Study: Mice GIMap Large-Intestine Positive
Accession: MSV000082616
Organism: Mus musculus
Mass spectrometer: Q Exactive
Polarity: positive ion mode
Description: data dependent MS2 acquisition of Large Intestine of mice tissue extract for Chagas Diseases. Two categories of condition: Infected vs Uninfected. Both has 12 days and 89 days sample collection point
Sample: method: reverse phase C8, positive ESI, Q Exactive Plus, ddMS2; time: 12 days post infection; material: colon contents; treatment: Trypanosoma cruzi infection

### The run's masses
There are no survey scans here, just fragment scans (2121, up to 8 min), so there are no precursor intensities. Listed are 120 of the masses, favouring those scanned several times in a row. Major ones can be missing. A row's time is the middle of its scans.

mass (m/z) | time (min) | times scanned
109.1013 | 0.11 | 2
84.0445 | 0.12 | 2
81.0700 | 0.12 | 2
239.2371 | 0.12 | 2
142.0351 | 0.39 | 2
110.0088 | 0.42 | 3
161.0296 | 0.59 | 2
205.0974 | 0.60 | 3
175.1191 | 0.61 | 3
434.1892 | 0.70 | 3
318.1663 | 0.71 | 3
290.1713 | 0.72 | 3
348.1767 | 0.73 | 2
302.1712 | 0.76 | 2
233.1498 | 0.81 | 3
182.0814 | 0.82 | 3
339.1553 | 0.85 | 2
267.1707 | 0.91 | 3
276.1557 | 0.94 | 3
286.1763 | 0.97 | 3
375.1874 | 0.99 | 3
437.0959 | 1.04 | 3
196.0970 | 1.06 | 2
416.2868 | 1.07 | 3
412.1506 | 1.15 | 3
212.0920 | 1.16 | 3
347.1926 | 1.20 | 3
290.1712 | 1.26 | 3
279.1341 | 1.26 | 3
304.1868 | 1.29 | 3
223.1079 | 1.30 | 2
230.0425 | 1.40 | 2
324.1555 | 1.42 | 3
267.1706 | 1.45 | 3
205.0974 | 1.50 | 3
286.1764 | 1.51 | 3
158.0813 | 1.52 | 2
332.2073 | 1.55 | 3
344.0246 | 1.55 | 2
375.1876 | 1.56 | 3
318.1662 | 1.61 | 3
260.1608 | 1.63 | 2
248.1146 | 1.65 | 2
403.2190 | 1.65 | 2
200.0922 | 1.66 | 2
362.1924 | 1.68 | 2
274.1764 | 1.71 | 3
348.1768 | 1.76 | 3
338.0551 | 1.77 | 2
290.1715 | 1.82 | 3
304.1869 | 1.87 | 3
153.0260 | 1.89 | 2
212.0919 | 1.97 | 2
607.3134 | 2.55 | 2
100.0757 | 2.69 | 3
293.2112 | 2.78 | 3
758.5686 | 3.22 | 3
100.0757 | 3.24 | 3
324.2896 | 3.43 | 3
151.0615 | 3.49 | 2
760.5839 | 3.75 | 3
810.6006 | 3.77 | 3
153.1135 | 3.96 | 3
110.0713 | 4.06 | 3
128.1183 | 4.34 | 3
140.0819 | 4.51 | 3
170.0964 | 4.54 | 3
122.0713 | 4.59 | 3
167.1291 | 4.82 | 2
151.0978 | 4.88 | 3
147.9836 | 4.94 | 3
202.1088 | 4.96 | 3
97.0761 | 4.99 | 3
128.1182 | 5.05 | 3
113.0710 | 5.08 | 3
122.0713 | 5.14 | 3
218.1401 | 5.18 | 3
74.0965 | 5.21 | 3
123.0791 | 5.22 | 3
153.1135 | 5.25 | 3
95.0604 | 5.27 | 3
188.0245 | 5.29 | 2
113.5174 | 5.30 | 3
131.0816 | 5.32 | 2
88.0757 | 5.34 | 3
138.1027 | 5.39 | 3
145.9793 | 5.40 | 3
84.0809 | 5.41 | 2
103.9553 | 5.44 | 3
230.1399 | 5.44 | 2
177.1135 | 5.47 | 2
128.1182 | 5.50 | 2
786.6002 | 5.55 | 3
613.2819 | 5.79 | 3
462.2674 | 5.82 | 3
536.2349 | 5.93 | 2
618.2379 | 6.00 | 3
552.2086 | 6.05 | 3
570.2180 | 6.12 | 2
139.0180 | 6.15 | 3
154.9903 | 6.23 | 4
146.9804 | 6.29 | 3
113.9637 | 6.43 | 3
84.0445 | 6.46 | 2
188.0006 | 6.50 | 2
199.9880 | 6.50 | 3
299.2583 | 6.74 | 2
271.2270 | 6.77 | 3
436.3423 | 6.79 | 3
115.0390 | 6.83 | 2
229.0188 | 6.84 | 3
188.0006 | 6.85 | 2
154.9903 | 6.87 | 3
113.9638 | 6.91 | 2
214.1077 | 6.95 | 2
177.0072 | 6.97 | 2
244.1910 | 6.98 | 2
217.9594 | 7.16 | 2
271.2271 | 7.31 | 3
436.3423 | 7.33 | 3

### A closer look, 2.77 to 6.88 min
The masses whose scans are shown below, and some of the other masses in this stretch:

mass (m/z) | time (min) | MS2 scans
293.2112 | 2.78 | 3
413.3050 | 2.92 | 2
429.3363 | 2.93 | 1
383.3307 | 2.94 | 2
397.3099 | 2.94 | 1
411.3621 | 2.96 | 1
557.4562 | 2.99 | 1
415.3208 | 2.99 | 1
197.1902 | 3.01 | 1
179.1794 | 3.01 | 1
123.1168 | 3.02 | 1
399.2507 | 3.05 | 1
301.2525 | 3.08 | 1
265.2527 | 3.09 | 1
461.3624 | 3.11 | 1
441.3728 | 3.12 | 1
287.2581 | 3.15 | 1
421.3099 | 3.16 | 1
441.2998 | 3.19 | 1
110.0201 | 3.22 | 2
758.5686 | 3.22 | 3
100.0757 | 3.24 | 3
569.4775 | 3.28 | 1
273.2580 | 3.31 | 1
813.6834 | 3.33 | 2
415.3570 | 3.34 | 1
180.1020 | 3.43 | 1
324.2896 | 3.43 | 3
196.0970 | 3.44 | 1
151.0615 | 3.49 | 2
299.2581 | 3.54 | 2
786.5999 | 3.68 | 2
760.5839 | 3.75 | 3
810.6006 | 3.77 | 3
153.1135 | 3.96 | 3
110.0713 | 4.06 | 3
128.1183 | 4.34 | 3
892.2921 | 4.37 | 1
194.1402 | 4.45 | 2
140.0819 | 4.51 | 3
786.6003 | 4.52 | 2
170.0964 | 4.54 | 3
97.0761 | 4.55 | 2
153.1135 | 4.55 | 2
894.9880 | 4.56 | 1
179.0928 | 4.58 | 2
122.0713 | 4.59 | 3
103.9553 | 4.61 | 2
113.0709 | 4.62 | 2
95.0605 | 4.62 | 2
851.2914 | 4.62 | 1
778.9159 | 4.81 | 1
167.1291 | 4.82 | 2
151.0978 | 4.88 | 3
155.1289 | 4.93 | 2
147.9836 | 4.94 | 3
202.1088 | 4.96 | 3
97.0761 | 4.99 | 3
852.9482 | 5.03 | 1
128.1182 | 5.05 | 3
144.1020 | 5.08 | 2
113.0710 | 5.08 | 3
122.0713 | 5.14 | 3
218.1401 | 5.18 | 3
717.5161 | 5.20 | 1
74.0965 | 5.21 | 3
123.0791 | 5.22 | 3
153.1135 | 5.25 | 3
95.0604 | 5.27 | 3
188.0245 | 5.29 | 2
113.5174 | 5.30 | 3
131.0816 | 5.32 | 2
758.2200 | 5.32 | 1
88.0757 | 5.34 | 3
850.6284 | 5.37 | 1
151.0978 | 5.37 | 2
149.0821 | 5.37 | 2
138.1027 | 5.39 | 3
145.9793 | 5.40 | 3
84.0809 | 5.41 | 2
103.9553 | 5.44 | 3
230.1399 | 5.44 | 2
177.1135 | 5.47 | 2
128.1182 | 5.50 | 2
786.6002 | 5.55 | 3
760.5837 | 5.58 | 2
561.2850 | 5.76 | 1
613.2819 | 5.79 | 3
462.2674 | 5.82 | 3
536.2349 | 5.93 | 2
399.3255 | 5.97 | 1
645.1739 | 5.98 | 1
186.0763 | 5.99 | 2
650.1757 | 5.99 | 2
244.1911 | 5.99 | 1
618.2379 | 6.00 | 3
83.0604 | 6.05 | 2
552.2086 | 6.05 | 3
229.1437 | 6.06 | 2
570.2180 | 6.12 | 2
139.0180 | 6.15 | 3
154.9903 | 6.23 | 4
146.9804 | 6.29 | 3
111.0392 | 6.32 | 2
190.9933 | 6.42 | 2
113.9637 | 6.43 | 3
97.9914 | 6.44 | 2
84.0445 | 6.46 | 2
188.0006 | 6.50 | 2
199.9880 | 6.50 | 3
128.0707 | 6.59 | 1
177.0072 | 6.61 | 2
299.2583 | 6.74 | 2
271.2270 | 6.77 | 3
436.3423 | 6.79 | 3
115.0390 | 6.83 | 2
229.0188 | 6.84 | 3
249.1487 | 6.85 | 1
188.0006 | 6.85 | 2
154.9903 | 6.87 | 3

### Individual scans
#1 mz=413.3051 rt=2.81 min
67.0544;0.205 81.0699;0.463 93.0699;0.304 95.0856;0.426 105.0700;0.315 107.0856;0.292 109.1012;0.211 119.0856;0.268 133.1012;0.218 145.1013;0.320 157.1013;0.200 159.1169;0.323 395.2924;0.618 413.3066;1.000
The ion is C27H41O3+. Likely class: Steroids and steroid derivatives.
Assigned peaks:
  67.0544 C5H7+
  81.0699 C6H9+
  93.0699 C7H9+
  95.0856 C7H11+
  105.0700 C8H9+
  107.0856 C8H11+
  109.1012 C8H13+
  119.0856 C9H11+
  133.1012 C10H13+
  145.1013 C11H13+
  157.1013 C12H13+
  159.1169 C12H15+
  413.3066 precursor

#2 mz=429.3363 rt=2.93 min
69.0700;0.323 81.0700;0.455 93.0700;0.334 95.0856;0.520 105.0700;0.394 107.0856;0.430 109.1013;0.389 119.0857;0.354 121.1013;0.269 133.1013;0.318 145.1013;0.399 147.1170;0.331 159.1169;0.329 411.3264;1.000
Formula C28H44O3 ([M+H]+), rings plus double bonds: 7. No structure assigned.
Assigned peaks:
  69.0700 C5H9+
  81.0700 C6H9+
  93.0700 C7H9+
  95.0856 C7H11+
  105.0700 C8H9+
  107.0856 C8H11+
  109.1013 C8H13+
  119.0857 C9H11+
  121.1013 C9H13+
  133.1013 C10H13+
  145.1013 C11H13+
  147.1170 C11H15+
  159.1169 C12H15+
  411.3264 C28H43O2+ (loss of H2O)

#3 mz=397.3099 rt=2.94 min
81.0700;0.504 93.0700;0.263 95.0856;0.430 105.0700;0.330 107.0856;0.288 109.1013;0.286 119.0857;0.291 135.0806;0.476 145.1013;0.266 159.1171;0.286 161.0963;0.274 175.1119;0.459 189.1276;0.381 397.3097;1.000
The ion is C27H41O2+. Likely class: Steroids and steroid derivatives.
Assigned peaks:
  81.0700 C6H9+
  93.0700 C7H9+
  95.0856 C7H11+
  105.0700 C8H9+
  107.0856 C8H11+
  109.1013 C8H13+
  119.0857 C9H11+
  135.0806 C9H11O+
  145.1013 C11H13+
  159.1171 C12H15+
  161.0963 C11H13O+
  175.1119 C12H15O+
  189.1276 C13H17O+
  397.3097 precursor

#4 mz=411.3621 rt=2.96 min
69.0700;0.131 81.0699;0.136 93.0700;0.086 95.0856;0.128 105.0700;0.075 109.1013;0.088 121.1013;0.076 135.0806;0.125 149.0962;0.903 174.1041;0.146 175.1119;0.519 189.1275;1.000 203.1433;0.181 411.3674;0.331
The ion is C29H47O+. Likely class: Prenol lipids.
Assigned peaks:
  69.0700 C5H9+
  81.0699 C6H9+
  93.0700 C7H9+
  95.0856 C7H11+
  105.0700 C8H9+
  109.1013 C8H13+
  121.1013 C9H13+
  135.0806 C9H11O+
  149.0962 C10H13O+
  174.1041 C12H14O+•
  175.1119 C12H15O+
  189.1275 C13H17O+
  203.1433 C14H19O+
  411.3674 precursor

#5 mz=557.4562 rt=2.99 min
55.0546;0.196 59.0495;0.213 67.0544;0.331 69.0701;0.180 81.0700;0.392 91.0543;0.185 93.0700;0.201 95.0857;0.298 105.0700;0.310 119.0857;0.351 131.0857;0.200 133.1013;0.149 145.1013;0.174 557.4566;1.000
The ion is C36H61O4+. Likely class: Fatty Acyls.
Assigned peaks:
  55.0546 C4H7+
  59.0495 C3H7O+
  67.0544 C5H7+
  69.0701 C5H9+
  81.0700 C6H9+
  91.0543 C7H7+
  93.0700 C7H9+
  95.0857 C7H11+
  105.0700 C8H9+
  119.0857 C9H11+
  131.0857 C10H11+
  133.1013 C10H13+
  145.1013 C11H13+
  557.4566 precursor

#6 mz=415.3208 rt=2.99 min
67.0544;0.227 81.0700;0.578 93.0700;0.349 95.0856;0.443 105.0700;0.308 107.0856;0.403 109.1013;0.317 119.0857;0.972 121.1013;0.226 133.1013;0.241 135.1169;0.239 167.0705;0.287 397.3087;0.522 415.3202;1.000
The ion is C27H43O3+.
Assigned peaks:
  67.0544 C5H7+
  81.0700 C6H9+
  93.0700 C7H9+
  95.0856 C7H11+
  105.0700 C8H9+
  107.0856 C8H11+
  109.1013 C8H13+
  119.0857 C9H11+
  121.1013 C9H13+
  133.1013 C10H13+
  135.1169 C10H15+
  167.0705 C9H11O3+
  415.3202 precursor

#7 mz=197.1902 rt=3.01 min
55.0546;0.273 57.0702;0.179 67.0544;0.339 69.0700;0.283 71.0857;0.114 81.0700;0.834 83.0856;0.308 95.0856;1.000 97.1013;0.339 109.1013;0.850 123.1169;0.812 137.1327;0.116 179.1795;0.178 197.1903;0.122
The ion is C13H25O+.
Assigned peaks:
  55.0546 C4H7+
  57.0702 C4H9+
  67.0544 C5H7+
  69.0700 C5H9+
  71.0857 C5H11+
  81.0700 C6H9+
  83.0856 C6H11+
  95.0856 C7H11+
  97.1013 C7H13+
  109.1013 C8H13+ (loss of C5H12O)
  123.1169 C9H15+ (loss of C4H10O)
  137.1327 C10H17+ (loss of C3H8O)
  179.1795 C13H23+ (loss of H2O)
  197.1903 precursor

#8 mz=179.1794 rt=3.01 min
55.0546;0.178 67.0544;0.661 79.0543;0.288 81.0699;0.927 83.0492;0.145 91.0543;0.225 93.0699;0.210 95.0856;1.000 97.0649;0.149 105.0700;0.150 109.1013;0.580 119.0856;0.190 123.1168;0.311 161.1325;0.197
The ion is C13H23+.
Assigned peaks:
  55.0546 C4H7+
  67.0544 C5H7+
  79.0543 C6H7+
  81.0699 C6H9+ (loss of C7H14)
  93.0699 C7H9+ (loss of C6H14)
  95.0856 C7H11+ (loss of C6H12)
  109.1013 C8H13+ (loss of C5H10)
  123.1168 C9H15+ (loss of C4H8)

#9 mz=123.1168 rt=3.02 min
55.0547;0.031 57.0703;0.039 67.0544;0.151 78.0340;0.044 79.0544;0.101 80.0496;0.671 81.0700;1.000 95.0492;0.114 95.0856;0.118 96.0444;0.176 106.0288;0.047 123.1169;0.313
The ion is C9H15+.
Assigned peaks:
  67.0544 C5H7+ (loss of C4H8)
  79.0544 C6H7+ (loss of C3H8)
  81.0700 C6H9+ (loss of C3H6)
  95.0856 C7H11+ (loss of C2H4)
  123.1169 precursor

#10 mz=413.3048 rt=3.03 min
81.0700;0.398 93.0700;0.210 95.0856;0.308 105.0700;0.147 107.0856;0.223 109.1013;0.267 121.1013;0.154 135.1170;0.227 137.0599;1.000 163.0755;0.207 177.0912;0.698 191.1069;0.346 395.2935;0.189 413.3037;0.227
The ion is C27H41O3+. Likely class: Prenol lipids.
Assigned peaks:
  81.0700 C6H9+
  93.0700 C7H9+
  95.0856 C7H11+
  105.0700 C8H9+
  107.0856 C8H11+
  109.1013 C8H13+
  121.1013 C9H13+
  135.1170 C10H15+
  137.0599 C8H9O2+
  163.0755 C10H11O2+
  177.0912 C11H13O2+
  191.1069 C12H15O2+
  395.2935 C27H39O2+ (loss of H2O)
  413.3037 precursor

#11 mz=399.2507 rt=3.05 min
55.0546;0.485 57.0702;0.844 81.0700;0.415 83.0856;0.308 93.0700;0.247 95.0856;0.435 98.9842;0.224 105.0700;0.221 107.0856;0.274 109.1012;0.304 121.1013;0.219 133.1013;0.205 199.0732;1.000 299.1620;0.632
Tentatively Tri(butoxyethyl)phosphate, CCCCOCCOP(=O)(OCCOCCCC)OCCOCCCC (C18H39O7P, [M+H]+).
Candidates for C18H39O7P [M+H]+, with the chance of each:
  Tri(butoxyethyl)phosphate, CCCCOCCOP(=O)(OCCOCCCC)OCCOCCCC: 0.66
  tris[2-(2-methylpropoxy)ethyl] phosphate, CC(C)COCCOP(=O)(OCCOCC(C)C)OCCOCC(C)C: 0.03
  tris(2-butan-2-yloxyethyl) phosphate, CCC(C)OCCOP(=O)(OCCOC(C)CC)OCCOC(C)CC: 0.03
  other: 0.28
Assigned peaks:
  55.0546 C4H7+
  57.0702 C4H9+
  81.0700 C6H9+
  83.0856 C6H11+
  93.0700 C7H9+
  95.0856 C7H11+
  98.9842 H4O4P+
  105.0700 C8H9+
  107.0856 C8H11+
  109.1012 C8H13+
  121.1013 C9H13+
  133.1013 C10H13+
  199.0732 C6H16O5P+
  299.1620 C12H28O6P+

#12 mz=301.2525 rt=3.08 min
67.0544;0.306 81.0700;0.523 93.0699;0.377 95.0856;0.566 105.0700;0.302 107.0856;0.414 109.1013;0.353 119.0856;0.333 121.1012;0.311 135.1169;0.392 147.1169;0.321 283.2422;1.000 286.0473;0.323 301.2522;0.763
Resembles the [M+H-H2O]+ spectrum of FA 20:3 (m/z 289.2526); the precursor differs by +C. Ion formula C21H33O+. The link is tentative.
Assigned peaks:
  67.0544 C5H7+
  81.0700 C6H9+
  93.0699 C7H9+
  95.0856 C7H11+
  105.0700 C8H9+
  107.0856 C8H11+
  109.1013 C8H13+
  119.0856 C9H11+
  121.1012 C9H13+
  135.1169 C10H15+
  147.1169 C11H15+
  283.2422 C21H31+ (loss of H2O)
  301.2522 precursor

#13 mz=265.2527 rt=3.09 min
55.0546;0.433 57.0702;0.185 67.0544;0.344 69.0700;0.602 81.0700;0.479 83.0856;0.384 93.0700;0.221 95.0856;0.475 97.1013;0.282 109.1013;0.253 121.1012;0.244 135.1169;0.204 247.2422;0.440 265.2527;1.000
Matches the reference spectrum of FA 18:1: C18H34O2, ion [M+H-H2O]+. (fatty acid).
Assigned peaks:
  55.0546 C4H7+
  57.0702 C4H9+
  67.0544 C5H7+
  69.0700 C5H9+
  81.0700 C6H9+
  83.0856 C6H11+
  93.0700 C7H9+
  95.0856 C7H11+
  97.1013 C7H13+
  109.1013 C8H13+
  121.1012 C9H13+
  135.1169 C10H15+
  247.2422 C18H31+ (loss of H2O)
  265.2527 precursor

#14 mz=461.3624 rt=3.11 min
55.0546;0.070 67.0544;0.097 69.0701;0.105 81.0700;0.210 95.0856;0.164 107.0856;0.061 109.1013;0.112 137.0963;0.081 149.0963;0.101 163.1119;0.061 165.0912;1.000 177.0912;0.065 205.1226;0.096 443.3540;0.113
The ion is C29H49O4+. Likely class: Prenol lipids.
Assigned peaks:
  55.0546 C4H7+
  67.0544 C5H7+
  69.0701 C5H9+
  81.0700 C6H9+
  95.0856 C7H11+
  107.0856 C8H11+
  109.1013 C8H13+
  137.0963 C9H13O+
  149.0963 C10H13O+
  163.1119 C11H15O+
  165.0912 C10H13O2+
  177.0912 C11H13O2+
  205.1226 C13H17O2+

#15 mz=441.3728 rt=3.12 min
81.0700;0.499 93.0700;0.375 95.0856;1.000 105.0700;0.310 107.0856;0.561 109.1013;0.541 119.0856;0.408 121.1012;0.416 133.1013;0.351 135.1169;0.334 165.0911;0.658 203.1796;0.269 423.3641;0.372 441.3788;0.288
Ion C30H49O2+, likely [M+H]+ of C30H48O2; structure open. Likely class: Prenol lipids.
Candidates for C30H48O2 [M+H]+, with the chance of each:
  allobetulone, CC1(C)CCC23CCC4(C)C(CCC5C6(C)CCC(=O)C(C)(C)C6CCC54C)C2C1OC3: 0.08
  Canophyllal, CC1C(=O)CCC2C1(C)CCC1C2(C)CCC2(C)C3CC(C)(C)CCC3(C=O)CCC12C: 0.06
  other: 0.86
Assigned peaks:
  81.0700 C6H9+
  93.0700 C7H9+
  95.0856 C7H11+
  105.0700 C8H9+
  107.0856 C8H11+
  109.1013 C8H13+
  119.0856 C9H11+
  121.1012 C9H13+
  133.1013 C10H13+
  135.1169 C10H15+
  165.0911 C10H13O2+
  203.1796 C15H23+

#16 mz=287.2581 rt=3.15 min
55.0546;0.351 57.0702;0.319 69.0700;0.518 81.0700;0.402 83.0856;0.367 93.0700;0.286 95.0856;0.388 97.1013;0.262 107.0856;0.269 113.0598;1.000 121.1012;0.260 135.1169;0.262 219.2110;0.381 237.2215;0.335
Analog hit: Methyl 12-hydroxyoctadecanoate | CCCCCCC(O)CCCCCCCCCCC(=O)OC | [M+H]+ | delta -28.0313 | -C2H4. So [M+H]+ of C17H34O3. Treat the relationship as a lead only.
Assigned peaks:
  55.0546 C4H7+
  57.0702 C4H9+
  69.0700 C5H9+
  81.0700 C6H9+
  83.0856 C6H11+
  93.0700 C7H9+
  95.0856 C7H11+
  97.1013 C7H13+
  107.0856 C8H11+
  121.1012 C9H13+
  135.1169 C10H15+
  219.2110 C16H27+
  237.2215 C16H29O+

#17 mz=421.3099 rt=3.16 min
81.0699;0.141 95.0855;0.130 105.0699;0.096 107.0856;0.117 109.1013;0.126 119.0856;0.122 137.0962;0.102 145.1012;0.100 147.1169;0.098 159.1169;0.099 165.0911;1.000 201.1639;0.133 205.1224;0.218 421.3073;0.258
Ion formula probably C29H41O2+.
Assigned peaks:
  81.0699 C6H9+
  95.0855 C7H11+
  105.0699 C8H9+
  107.0856 C8H11+
  109.1013 C8H13+
  119.0856 C9H11+
  137.0962 C9H13O+
  145.1012 C11H13+
  147.1169 C11H15+
  159.1169 C12H15+
  165.0911 C10H13O2+
  201.1639 C15H21+
  205.1224 C13H17O2+
  421.3073 precursor

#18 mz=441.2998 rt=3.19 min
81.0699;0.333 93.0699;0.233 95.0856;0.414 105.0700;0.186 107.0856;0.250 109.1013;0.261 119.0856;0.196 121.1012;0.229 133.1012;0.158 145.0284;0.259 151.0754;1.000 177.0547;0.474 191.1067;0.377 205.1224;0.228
Ion formula probably C28H41O4+.
Assigned peaks:
  81.0699 C6H9+
  93.0699 C7H9+
  95.0856 C7H11+
  105.0700 C8H9+
  107.0856 C8H11+
  109.1013 C8H13+
  119.0856 C9H11+
  121.1012 C9H13+
  133.1012 C10H13+
  145.0284 C9H5O2+
  151.0754 C9H11O2+
  177.0547 C10H9O3+
  191.1067 C12H15O2+
  205.1224 C13H17O2+

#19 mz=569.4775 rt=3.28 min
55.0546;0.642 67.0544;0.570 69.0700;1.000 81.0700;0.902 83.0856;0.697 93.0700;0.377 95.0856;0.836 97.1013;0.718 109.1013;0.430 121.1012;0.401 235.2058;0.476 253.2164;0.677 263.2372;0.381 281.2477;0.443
Ion formula probably C34H65O6+.
Assigned peaks:
  55.0546 C4H7+
  67.0544 C5H7+
  69.0700 C5H9+
  81.0700 C6H9+
  83.0856 C6H11+
  93.0700 C7H9+
  95.0856 C7H11+
  97.1013 C7H13+
  109.1013 C8H13+
  121.1012 C9H13+
  235.2058 C16H27O+
  253.2164 C16H29O2+
  263.2372 C18H31O+
  281.2477 C18H33O2+

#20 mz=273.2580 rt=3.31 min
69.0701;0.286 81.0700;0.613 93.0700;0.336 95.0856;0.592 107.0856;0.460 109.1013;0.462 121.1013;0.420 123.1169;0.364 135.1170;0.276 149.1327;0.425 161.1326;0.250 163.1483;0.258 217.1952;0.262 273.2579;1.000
The ion is C20H33+.
Assigned peaks:
  69.0701 C5H9+
  81.0700 C6H9+
  93.0700 C7H9+
  95.0856 C7H11+
  107.0856 C8H11+
  109.1013 C8H13+
  121.1013 C9H13+
  123.1169 C9H15+
  135.1170 C10H15+
  149.1327 C11H17+
  161.1326 C12H17+
  163.1483 C12H19+
  217.1952 C16H25+ (loss of C4H8)
  273.2579 precursor

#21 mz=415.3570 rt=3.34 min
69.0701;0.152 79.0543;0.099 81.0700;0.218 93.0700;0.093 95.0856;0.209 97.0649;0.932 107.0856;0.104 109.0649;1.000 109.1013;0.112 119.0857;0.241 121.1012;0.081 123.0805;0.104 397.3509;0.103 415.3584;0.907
Ion C28H47O2+, likely [M+H]+ of C28H46O2; structure open. Likely class: Steroids and steroid derivatives.
Candidates for C28H46O2 [M+H]+, with the chance of each:
  CC(C)C(C)C(O)CC(C)C1CCC2C3CC=C4CC(=O)CCC4(C)C3CCC12C (in silico): 0.07
  22-hydroxycampest-4-en-3-one, CC(C)C(C)CC(O)C(C)C1CCC2C3CCC4=CC(=O)CCC4(C)C3CCC12C: 0.07
  CCCCCCCCC1CC2=CC(=O)CCC2(C)C2CCC3(C)C(CCC3(C)O)C12: 0.05
  other: 0.81
Assigned peaks:
  69.0701 C5H9+
  79.0543 C6H7+
  81.0700 C6H9+
  93.0700 C7H9+
  95.0856 C7H11+
  97.0649 C6H9O+
  107.0856 C8H11+
  109.0649 C7H9O+
  109.1013 C8H13+
  119.0857 C9H11+
  121.1012 C9H13+
  123.0805 C8H11O+
  415.3584 precursor

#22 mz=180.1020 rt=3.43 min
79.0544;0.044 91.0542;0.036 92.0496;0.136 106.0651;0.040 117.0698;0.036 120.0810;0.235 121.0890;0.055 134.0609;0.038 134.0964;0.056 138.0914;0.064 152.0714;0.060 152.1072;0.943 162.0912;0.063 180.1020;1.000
Formula C10H13NO2, ion [M+H]+. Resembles fusaric acid (O=C(O)c1ccc(CCCC)cn1) but not peak for peak; possibly an isomer. Belongs to Organoheterocyclic compounds > Pyridines and derivatives.
Assigned peaks:
  79.0544 C6H7+
  91.0542 C7H7+ (loss of C3H7NO2)
  92.0496 C6H6N+ (loss of C4H8O2)
  106.0651 C7H8N+ (loss of C3H6O2)
  117.0698 C9H9+ (loss of CH5NO2)
  134.0964 C9H12N+ (loss of CH2O2)
  152.1072 C9H14NO+ (loss of CO)
  180.1020 precursor

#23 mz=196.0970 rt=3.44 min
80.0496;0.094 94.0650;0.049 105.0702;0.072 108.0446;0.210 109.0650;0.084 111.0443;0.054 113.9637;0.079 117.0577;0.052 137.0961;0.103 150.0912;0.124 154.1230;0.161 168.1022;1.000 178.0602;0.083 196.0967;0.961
Ion C10H14NO3+, likely [M+H]+ of C10H13NO3; structure open. Likely class: Pyridines and derivatives.
Assigned peaks:
  80.0496 C5H6N+
  94.0650 C6H8N+
  105.0702 C8H9+ (loss of C2H5NO3)
  108.0446 C6H6NO+ (loss of C4H8O2)
  109.0650 C7H9O+ (loss of C3H5NO2)
  111.0443 C6H7O2+ (loss of C4H7NO)
  137.0961 C9H13O+ (loss of CHNO2)
  150.0912 C9H12NO+ (loss of CH2O2)
  168.1022 C9H14NO2+ (loss of CO)
  196.0967 precursor

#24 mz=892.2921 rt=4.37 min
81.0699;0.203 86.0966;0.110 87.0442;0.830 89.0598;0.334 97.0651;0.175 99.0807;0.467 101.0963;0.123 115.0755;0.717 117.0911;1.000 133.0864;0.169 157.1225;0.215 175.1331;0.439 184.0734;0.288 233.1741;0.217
Low-mass fragments fit 157.1225 C9H17O2+, 133.0864 C6H13O3+, 117.0911 C6H13O2+, 115.0755 C6H11O2+, 101.0963 C6H13O+, 99.0807 C6H11O+, 97.0651 C6H9O+, 89.0598 C4H9O2+, 87.0442 C4H7O2+, 86.0966 C5H12N+, 81.0699 C6H9+.

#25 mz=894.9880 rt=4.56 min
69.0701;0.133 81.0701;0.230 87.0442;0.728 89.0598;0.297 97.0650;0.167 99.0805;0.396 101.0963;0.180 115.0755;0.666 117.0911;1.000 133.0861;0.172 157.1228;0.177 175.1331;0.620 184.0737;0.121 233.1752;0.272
Low-mass fragments fit 157.1228 C9H17O2+, 133.0861 C6H13O3+, 117.0911 C6H13O2+, 115.0755 C6H11O2+, 101.0963 C6H13O+, 99.0805 C6H11O+, 97.0650 C6H9O+, 89.0598 C4H9O2+, 87.0442 C4H7O2+, 81.0701 C6H9+, 69.0701 C5H9+.

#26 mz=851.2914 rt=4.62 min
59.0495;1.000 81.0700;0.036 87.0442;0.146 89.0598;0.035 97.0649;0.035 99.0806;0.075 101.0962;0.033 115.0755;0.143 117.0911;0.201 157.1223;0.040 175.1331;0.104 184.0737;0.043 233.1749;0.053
Low-mass fragments fit 117.0911 C6H13O2+, 115.0755 C6H11O2+, 99.0806 C6H11O+, 87.0442 C4H7O2+, 59.0495 C3H7O+.

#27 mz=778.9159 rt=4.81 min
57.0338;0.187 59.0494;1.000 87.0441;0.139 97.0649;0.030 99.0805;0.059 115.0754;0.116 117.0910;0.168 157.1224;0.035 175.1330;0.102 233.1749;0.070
Low-mass fragments fit 117.0910 C6H13O2+, 115.0754 C6H11O2+, 99.0805 C6H11O+, 87.0441 C4H7O2+, 59.0494 C3H7O+, 57.0338 C3H5O+.

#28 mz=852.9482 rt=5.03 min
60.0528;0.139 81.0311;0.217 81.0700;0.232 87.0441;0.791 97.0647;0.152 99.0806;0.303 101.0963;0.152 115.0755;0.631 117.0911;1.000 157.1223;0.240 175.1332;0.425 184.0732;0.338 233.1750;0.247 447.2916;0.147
Low-mass fragments fit 157.1223 C9H17O2+, 117.0911 C6H13O2+, 115.0755 C6H11O2+, 101.0963 C6H13O+, 99.0806 C6H11O+, 97.0647 C6H9O+, 87.0441 C4H7O2+, 81.0700 C6H9+.

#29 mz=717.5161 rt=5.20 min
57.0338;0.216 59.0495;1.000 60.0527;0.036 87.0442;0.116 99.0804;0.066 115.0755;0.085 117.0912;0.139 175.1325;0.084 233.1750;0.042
Tentative formulas, best first: C39H73O11+, score 0.52; C40H69N4O7+, score 0.10. If right, neutral C39H72O11, [M+H]+. If C39H73O11+: peaks explained: 233.1750 C12H25O4+, 175.1325 C9H19O3+, 117.0912 C6H13O2+, 115.0755 C6H11O2+, 99.0804 C6H11O+, 87.0442 C4H7O2+, 59.0495 C3H7O+, 57.0338 C3H5O+.

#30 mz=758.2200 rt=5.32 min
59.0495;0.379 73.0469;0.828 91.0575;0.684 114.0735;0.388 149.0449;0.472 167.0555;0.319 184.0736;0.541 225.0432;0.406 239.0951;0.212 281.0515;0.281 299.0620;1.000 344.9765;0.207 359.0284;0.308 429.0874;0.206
Low-mass fragments fit 149.0449 C5H9O5+, 59.0495 C3H7O+.

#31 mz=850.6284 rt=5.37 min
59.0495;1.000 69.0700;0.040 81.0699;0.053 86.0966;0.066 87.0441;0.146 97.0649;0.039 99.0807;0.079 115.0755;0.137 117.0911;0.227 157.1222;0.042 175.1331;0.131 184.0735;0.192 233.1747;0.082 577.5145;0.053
Low-mass fragments fit 117.0911 C6H13O2+, 115.0755 C6H11O2+, 99.0807 C6H11O+, 87.0441 C4H7O2+, 86.0966 C5H12N+, 81.0699 C6H9+, 59.0495 C3H7O+.

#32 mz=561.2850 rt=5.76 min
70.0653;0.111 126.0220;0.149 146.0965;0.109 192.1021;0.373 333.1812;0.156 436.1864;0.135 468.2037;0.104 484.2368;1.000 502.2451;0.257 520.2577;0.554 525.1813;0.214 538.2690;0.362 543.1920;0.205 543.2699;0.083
Low-mass fragments fit 146.0965 C10H12N+, 70.0653 C4H8N+.

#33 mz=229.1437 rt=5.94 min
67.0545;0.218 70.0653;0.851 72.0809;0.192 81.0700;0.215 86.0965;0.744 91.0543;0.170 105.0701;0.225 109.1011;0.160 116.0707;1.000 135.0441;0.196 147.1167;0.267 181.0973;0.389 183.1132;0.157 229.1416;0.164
Low-mass fragments fit 109.1011 C8H13+, 86.0965 C5H12N+, 81.0700 C6H9+, 72.0809 C4H10N+, 70.0653 C4H8N+, 67.0545 C5H7+.

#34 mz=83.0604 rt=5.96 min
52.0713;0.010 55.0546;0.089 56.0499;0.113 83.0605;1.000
Ion C4H7N2+, likely [M+H]+ of C4H6N2; structure open.
Candidates for C4H6N2 [M+H]+, with the chance of each:
  Fomepizole, Cc1cn[nH]c1: 0.31
  4-methylimidazole, Cc1cnc[nH]1: 0.05
  2-Methylimidazole, Cc1ncc[nH]1: 0.04
  other: 0.60
Assigned peaks:
  56.0499 C3H6N+ (loss of HCN)
  83.0605 precursor

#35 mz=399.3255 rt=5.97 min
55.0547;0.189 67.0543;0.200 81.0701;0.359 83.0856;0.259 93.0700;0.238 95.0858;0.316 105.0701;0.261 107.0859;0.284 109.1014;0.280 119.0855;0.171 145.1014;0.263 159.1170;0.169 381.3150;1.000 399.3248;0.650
The ion is C27H43O2+. Likely class: Steroids and steroid derivatives.
Assigned peaks:
  55.0547 C4H7+
  67.0543 C5H7+
  81.0701 C6H9+
  83.0856 C6H11+
  93.0700 C7H9+
  95.0858 C7H11+
  105.0701 C8H9+
  107.0859 C8H11+
  109.1014 C8H13+
  119.0855 C9H11+
  145.1014 C11H13+
  159.1170 C12H15+
  381.3150 C27H41O+ (loss of H2O)
  399.3248 precursor

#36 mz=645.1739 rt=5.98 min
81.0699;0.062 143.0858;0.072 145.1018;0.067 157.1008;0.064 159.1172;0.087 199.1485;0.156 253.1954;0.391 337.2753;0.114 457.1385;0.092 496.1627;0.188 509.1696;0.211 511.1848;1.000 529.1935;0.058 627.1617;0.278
Low-mass fragments fit 159.1172 C12H15+, 157.1008 C12H13+, 145.1018 C11H13+, 143.0858 C11H11+, 81.0699 C6H9+.

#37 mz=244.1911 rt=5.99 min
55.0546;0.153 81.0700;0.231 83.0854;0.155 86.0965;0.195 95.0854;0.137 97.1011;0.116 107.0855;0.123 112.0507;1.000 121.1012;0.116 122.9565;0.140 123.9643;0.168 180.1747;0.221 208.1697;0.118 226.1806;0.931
Ion C13H26NO3+, likely [M+H]+ of C13H25NO3; structure open.
Assigned peaks:
  55.0546 C4H7+
  81.0700 C6H9+
  83.0854 C6H11+
  86.0965 C5H12N+
  95.0854 C7H11+
  97.1011 C7H13+
  107.0855 C8H11+
  121.1012 C9H13+
  180.1747 C12H22N+ (loss of CH2O2 + H2O)
  208.1697 C13H22NO+ (loss of 2 H2O)
  226.1806 C13H24NO2+ (loss of H2O)

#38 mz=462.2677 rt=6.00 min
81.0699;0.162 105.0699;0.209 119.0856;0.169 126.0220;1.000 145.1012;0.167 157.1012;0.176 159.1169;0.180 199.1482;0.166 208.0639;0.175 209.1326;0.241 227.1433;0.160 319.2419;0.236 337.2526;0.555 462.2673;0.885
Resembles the [M+H-2H2O]+ spectrum of Taurocholic acid (CC(CCC(=O)NCCS(=O)(=O)O)C1CCC2C3C(O)CC4CC(O)CCC4(C)C3CC(O)C12C, m/z 480.2778); the precursor differs by -H2O. Ion formula C26H40NO4S+.
Assigned peaks:
  81.0699 C6H9+
  105.0699 C8H9+
  119.0856 C9H11+
  126.0220 C2H8NO3S+
  145.1012 C11H13+
  157.1012 C12H13+
  159.1169 C12H15+
  199.1482 C15H19+
  208.0639 C7H14NO4S+
  209.1326 C16H17+
  319.2419 C24H31+
  337.2526 C24H33O+
  462.2673 precursor

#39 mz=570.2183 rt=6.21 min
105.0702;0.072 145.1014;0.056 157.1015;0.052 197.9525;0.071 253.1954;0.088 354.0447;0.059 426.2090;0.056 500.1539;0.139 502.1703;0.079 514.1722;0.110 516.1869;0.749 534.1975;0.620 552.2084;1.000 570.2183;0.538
Precursor ion composition C26H36NO13+; no structure assigned.
Assigned peaks:
  105.0702 C8H9+
  145.1014 C11H13+
  157.1015 C12H13+
  253.1954 C19H25+
  354.0447 C14H12NO10+
  500.1539 C25H26NO10+
  502.1703 C25H28NO10+
  516.1869 C26H30NO10+ (loss of 3 H2O)
  534.1975 C26H32NO11+ (loss of 2 H2O)
  552.2084 C26H34NO12+ (loss of H2O)
  570.2183 precursor

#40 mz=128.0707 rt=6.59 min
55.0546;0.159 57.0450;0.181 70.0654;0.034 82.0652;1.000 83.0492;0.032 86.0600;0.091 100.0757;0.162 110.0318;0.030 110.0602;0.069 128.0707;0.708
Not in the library, but it fragments like N-Methylvaline (CNC(C(=O)O)C(C)C) offset by -4.0313 = -H4. That gives C6H9NO2 ([M+H]+). Treat the relationship as a lead only.
Assigned peaks:
  55.0546 C4H7+ (loss of C2H3NO2)
  70.0654 C4H8N+ (loss of C2H2O2)
  82.0652 C5H8N+ (loss of CH2O2)
  128.0707 precursor

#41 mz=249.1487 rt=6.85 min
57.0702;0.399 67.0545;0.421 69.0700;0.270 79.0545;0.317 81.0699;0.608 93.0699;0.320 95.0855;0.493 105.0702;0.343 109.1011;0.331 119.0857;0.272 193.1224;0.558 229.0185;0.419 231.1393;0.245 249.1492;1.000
The ion is C15H21O3+.
Assigned peaks:
  57.0702 C4H9+
  67.0545 C5H7+
  69.0700 C5H9+
  79.0545 C6H7+
  81.0699 C6H9+
  93.0699 C7H9+
  95.0855 C7H11+
  105.0702 C8H9+
  109.1011 C8H13+
  119.0857 C9H11+
  193.1224 C12H17O2+ (loss of C3H4O)
  249.1492 precursor

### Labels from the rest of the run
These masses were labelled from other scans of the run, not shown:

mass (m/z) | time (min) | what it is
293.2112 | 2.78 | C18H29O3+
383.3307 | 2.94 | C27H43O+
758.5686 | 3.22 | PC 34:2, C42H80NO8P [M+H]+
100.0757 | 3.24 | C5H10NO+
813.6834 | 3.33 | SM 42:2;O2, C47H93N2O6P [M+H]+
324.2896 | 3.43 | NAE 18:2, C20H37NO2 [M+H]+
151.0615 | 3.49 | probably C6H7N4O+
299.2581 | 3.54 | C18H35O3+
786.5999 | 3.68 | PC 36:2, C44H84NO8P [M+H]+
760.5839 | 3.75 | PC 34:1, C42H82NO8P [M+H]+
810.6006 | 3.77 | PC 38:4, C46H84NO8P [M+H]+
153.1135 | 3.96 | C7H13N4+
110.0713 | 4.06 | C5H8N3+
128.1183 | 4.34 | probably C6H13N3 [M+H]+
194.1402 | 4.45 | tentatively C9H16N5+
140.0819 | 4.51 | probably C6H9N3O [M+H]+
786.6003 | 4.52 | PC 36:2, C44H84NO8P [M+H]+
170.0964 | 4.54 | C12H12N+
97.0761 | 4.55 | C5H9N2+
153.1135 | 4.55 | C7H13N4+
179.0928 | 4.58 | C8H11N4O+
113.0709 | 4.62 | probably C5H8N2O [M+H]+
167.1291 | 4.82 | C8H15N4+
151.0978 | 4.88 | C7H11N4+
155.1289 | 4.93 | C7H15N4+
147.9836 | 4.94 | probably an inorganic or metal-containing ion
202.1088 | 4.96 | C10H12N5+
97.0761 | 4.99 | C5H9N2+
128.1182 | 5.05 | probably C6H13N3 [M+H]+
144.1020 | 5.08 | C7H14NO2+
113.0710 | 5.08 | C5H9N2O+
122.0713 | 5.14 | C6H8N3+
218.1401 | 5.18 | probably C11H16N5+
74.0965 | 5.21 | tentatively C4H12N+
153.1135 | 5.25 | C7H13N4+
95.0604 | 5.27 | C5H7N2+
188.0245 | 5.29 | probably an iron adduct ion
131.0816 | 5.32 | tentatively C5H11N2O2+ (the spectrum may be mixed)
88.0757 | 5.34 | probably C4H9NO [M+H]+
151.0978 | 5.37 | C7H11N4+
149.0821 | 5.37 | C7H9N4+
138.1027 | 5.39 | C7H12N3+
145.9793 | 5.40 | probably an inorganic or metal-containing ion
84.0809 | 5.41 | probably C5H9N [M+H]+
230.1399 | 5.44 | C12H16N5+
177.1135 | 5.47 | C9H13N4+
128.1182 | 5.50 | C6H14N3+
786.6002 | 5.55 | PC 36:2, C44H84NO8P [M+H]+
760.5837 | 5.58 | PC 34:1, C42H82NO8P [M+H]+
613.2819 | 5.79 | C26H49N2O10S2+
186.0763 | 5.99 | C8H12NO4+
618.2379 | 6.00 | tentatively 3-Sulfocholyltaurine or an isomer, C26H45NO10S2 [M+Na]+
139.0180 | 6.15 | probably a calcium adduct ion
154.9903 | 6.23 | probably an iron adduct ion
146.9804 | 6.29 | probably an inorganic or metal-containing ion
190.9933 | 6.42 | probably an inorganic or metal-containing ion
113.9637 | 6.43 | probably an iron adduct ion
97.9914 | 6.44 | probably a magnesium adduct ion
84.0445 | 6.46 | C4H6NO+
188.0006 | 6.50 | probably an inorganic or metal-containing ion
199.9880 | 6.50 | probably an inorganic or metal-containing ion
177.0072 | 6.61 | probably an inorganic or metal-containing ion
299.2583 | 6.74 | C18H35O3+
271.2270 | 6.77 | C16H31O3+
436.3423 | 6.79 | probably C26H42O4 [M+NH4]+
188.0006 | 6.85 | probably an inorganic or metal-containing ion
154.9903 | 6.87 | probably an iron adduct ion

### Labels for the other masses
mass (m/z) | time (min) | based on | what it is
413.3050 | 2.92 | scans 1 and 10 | C27H41O3+
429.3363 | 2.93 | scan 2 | probably C28H44O3 [M+H]+
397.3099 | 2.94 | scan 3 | C27H41O2+
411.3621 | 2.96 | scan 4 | C29H47O+
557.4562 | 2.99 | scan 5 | C36H61O4+
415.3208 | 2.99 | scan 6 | C27H43O3+
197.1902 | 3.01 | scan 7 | C13H25O+
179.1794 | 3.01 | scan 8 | C13H23+
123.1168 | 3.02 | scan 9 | C9H15+
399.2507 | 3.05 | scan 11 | tentatively Tri(butoxyethyl)phosphate, C18H39O7P [M+H]+, usually a lab contaminant
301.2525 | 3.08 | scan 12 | C21H33O+
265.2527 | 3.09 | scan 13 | putatively FA 18:1, C18H34O2 [M+H-H2O]+
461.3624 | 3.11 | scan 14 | C29H49O4+
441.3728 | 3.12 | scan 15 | probably C30H48O2 [M+H]+
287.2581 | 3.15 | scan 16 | probably C17H34O3 [M+H]+
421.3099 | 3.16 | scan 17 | tentatively C29H41O2+
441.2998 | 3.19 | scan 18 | tentatively C28H41O4+
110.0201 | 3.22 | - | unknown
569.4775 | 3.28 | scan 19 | tentatively C34H65O6+
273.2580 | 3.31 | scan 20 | C20H33+
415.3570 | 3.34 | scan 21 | probably C28H46O2 [M+H]+
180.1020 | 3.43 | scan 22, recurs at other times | tentatively fusaric acid or an isomer, C10H13NO2 [M+H]+ (perhaps background, or a peak's tail)
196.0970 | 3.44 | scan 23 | probably C10H13NO3 [M+H]+
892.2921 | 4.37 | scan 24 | unknown
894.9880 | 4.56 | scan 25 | unknown
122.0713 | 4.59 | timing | probably [M+H-H2O]+ of the molecule that gives 140.0819 (C6H9N3O)
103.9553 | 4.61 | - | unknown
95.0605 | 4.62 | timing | probably [M+H-H2O]+ of the molecule that gives 113.0709 (C5H8N2O)
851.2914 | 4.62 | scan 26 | unknown
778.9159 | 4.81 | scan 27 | unknown
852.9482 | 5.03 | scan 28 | unknown
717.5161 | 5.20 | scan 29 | unknown
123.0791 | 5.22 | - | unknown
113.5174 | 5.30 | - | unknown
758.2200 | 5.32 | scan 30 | unknown
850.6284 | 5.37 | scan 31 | unknown
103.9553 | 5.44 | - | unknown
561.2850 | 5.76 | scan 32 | unknown
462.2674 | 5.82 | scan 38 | C26H40NO4S+
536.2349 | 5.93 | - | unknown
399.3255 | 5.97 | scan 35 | C27H43O2+
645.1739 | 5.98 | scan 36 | unknown
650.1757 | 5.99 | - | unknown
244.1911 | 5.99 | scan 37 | probably C13H25NO3 [M+H]+
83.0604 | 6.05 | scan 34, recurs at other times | probably C4H6N2 [M+H]+ (perhaps background, or a peak's tail)
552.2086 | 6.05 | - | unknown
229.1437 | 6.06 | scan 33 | unknown
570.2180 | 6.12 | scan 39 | C26H36NO13+
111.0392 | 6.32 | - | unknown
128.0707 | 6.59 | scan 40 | probably C6H9NO2 [M+H]+
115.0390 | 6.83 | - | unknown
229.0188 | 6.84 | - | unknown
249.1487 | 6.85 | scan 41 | C15H21O3+

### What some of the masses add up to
- At 4.51 min, 2 masses probably come from one molecule, C6H9N3O: 140.0819 [M+H]+ and 122.0713 [M+H-H2O]+.
- At 4.62 min, 2 masses probably come from one molecule, C5H8N2O: 113.0709 [M+H]+ and 95.0605 [M+H-H2O]+.